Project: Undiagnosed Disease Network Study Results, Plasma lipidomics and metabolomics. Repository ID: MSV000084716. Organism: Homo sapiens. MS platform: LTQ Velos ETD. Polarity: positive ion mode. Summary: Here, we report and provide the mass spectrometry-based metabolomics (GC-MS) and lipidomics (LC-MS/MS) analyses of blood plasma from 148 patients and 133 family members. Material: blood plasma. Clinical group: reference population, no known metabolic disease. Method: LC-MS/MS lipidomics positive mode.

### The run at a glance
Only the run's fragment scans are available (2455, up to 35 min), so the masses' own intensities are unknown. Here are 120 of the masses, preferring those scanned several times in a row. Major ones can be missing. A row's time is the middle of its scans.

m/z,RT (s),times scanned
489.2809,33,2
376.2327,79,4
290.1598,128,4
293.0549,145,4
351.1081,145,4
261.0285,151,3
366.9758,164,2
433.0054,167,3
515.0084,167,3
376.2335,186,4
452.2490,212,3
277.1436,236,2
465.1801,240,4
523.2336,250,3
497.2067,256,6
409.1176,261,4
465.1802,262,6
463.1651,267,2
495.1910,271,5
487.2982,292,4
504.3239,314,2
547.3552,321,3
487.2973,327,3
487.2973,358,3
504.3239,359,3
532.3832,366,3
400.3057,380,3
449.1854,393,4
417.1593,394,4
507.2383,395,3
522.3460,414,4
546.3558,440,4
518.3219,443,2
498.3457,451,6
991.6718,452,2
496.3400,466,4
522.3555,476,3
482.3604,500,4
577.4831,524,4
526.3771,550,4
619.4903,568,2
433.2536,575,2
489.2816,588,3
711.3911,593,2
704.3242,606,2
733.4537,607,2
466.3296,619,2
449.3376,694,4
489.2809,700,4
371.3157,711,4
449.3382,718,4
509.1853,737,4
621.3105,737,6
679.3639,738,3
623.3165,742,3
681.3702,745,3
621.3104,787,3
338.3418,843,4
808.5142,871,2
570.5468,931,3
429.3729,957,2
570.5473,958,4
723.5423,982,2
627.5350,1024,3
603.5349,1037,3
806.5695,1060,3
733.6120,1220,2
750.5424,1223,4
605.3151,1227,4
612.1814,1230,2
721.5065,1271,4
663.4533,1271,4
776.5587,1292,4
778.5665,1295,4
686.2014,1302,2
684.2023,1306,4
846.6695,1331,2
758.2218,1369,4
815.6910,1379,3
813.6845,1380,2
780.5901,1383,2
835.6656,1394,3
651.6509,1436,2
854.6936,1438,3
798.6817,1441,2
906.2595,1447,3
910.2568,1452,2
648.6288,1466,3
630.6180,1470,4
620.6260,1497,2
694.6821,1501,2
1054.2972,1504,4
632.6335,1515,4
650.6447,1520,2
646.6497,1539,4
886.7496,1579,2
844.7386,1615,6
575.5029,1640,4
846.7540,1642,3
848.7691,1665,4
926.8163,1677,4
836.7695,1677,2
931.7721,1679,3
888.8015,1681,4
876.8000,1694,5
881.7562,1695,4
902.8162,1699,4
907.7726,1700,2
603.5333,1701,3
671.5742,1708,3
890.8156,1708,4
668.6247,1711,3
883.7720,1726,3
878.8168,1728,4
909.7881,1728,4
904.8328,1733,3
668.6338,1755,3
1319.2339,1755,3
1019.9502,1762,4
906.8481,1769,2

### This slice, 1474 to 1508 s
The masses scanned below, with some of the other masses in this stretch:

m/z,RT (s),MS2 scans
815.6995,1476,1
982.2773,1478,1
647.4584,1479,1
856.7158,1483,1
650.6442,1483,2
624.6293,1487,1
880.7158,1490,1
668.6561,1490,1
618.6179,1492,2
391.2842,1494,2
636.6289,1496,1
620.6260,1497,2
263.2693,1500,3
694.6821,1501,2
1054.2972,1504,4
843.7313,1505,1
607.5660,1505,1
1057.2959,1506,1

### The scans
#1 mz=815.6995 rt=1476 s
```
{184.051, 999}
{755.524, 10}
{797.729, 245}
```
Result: A weak lead: SM 42:1;O2, C47H95N2O6P, [M+H]+.

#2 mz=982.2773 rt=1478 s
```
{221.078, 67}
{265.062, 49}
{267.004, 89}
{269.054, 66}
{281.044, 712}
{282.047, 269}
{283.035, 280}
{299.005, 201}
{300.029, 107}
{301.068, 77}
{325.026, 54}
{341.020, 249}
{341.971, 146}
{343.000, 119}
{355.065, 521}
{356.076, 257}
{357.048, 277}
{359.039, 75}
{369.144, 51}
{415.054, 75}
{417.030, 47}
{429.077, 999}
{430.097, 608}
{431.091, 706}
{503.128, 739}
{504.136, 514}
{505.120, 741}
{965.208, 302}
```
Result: Tentative composition C43H52NO25+. This scan alone may not settle the call.

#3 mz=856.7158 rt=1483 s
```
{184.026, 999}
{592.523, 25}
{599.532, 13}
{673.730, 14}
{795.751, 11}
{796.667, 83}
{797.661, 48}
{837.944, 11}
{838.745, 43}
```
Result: Tentative composition C50H99NO7P+. This scan alone may not settle the call. Much of the strong signal is not assigned to this ion.

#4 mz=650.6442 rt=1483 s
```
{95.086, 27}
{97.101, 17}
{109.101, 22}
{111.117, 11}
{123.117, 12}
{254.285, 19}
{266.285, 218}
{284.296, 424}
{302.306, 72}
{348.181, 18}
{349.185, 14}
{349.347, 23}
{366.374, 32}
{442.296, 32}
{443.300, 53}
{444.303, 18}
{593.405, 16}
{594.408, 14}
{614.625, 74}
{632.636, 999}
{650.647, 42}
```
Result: A weak lead: Cer 42:1;O2, C42H83NO3, [M+H]+.

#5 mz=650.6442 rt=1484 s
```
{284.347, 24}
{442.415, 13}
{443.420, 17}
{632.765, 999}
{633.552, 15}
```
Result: Tentative composition C42H84NO3+. Much of the strong signal is not assigned to this ion.

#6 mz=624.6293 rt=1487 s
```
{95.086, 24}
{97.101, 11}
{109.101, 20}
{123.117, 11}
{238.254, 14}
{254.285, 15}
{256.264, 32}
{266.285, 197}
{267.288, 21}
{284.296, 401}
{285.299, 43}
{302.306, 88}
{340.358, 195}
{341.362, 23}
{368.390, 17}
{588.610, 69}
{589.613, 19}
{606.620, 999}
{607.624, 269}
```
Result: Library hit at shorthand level: Cer 40:0;O2 | C40H81NO3 | [M+H]+. (ceramide)

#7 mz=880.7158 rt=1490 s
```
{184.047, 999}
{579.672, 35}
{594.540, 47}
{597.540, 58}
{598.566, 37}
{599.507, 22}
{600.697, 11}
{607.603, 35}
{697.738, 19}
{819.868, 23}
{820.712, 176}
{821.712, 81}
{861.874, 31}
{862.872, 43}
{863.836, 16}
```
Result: The ion is C52H99NO7P+. This scan alone may not settle the call.

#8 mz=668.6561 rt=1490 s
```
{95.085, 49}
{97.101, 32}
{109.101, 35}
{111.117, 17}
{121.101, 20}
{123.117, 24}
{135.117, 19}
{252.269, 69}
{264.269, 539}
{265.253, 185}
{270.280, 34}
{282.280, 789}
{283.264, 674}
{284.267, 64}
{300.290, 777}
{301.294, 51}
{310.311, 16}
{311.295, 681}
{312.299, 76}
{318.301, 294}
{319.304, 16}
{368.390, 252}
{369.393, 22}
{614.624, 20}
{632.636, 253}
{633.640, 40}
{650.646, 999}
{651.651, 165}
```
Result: Fragments: 650.646 C42H84NO3+, 311.295 C20H39O2+, 300.290 C18H38NO2+, 282.280 C18H36NO+. Probably Cer 42:0;O3, C42H85NO4, as [M+H]+.

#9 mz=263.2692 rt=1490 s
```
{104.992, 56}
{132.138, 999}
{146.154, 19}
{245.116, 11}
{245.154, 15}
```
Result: Tentative composition C14H35N2O2+.

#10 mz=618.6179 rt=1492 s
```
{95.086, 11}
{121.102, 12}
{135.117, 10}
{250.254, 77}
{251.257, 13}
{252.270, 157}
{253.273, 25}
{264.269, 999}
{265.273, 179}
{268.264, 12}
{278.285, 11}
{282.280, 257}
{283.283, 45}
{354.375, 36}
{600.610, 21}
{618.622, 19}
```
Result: Peaks explained: 282.280 C18H36NO+, 264.269 C18H34N+, 252.270 C17H34N+, 250.254 C17H32N+. Fragments are those of a ceramide. Mass fits Cer 18:1;O2/23:0, C41H81NO3, as [M+H-H2O]+.

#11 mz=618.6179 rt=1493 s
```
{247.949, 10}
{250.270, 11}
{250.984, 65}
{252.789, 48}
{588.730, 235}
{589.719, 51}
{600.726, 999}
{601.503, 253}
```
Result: The ion is C41H80NO2+. This scan alone may not settle the call. Much of the strong signal is not assigned to this ion.

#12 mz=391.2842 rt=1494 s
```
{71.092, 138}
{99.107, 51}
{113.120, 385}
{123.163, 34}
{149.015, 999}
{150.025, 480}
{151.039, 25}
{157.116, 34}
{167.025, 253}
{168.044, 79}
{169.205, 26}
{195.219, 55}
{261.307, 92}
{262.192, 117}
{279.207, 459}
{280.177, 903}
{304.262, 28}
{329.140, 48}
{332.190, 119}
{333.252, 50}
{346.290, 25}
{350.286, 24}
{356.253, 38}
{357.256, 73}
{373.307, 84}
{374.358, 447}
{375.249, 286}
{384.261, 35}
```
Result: The ion is C24H39O4+. This scan alone may not settle the call. Much of the strong signal is not assigned to this ion.

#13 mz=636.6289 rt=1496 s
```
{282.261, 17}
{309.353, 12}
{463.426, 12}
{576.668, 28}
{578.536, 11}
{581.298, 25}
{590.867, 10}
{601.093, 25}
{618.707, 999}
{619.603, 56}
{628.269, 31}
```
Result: Tentative composition C41H82NO3+. This scan alone may not settle the call. Much of the strong signal is not assigned to this ion.

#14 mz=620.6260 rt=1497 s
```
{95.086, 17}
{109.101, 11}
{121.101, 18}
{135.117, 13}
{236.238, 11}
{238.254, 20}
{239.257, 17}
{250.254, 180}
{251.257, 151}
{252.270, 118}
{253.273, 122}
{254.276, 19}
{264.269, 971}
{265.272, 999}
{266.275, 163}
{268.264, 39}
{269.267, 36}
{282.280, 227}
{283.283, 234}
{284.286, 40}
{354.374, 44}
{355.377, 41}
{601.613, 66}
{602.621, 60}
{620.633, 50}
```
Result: Tentative composition C41H80NO2+. What was isolated is the M+2 isotope of that ion.

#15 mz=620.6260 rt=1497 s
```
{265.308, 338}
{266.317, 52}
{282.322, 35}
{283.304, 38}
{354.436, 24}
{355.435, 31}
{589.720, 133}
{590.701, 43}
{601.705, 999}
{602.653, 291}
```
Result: Likely inorganic or metal-containing ion. This scan alone may not settle the call.

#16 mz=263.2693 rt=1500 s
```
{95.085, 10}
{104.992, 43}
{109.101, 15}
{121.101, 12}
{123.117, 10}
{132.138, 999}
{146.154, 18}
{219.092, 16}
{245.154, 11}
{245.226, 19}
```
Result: Tentative composition C14H35N2O2+.

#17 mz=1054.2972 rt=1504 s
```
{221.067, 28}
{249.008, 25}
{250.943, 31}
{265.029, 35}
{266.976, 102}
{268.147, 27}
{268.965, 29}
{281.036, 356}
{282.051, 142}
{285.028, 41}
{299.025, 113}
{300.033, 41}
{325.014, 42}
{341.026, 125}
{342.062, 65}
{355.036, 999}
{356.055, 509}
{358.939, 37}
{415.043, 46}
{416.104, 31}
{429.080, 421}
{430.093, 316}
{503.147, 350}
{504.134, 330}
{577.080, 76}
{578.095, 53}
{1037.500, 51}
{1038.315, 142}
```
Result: Likely siloxane background ion. This scan alone may not settle the call.

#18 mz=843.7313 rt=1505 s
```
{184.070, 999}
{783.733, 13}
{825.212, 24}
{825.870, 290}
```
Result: The ion is C49H100N2O6P+.

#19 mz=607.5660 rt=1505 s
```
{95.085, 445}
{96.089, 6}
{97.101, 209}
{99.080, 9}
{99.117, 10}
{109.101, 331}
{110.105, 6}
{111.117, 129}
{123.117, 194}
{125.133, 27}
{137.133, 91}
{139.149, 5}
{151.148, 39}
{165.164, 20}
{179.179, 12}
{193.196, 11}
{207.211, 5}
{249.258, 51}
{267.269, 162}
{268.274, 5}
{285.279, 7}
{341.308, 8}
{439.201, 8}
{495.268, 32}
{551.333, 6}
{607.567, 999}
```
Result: The ion is C39H75O4+. Class: Glycerolipids.

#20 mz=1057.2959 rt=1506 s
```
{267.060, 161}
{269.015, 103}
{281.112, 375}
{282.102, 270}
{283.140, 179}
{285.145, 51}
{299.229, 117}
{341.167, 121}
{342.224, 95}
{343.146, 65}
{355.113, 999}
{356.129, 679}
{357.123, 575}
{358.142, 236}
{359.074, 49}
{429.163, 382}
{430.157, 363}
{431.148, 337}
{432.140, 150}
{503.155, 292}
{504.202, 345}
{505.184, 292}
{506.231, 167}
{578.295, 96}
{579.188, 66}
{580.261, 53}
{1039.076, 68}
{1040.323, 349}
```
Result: Likely siloxane background ion. This scan alone may not settle the call.

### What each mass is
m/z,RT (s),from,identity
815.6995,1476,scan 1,"tentatively SM 42:1;O2, C47H95N2O6P [M+H]+"
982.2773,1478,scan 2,tentatively C43H52NO25+
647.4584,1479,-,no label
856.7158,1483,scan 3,tentatively C50H99NO7P+ (the spectrum may be mixed)
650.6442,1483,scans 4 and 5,"tentatively Cer 42:1;O2, C42H83NO3 [M+H]+"
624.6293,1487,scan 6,"putatively Cer 40:0;O2, C40H81NO3 [M+H]+"
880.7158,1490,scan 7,probably C52H99NO7P+
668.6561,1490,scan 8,"likely Cer 42:0;O3, C42H85NO4 [M+H]+"
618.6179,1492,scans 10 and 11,"Cer 18:1;O2/23:0, C41H81NO3 [M+H-H2O]+"
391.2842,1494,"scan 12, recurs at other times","probably C24H39O4+ (the spectrum may be mixed) (perhaps background, or a peak's tail)"
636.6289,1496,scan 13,tentatively C41H82NO3+ (the spectrum may be mixed)
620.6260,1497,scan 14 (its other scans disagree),perhaps an isotope peak of C41H80NO2+
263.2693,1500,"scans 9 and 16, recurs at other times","tentatively C14H35N2O2+ (perhaps background, or a peak's tail)"
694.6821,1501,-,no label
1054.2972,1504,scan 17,probably a siloxane background ion
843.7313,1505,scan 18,probably C49H100N2O6P+
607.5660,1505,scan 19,C39H75O4+
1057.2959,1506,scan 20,probably a siloxane background ion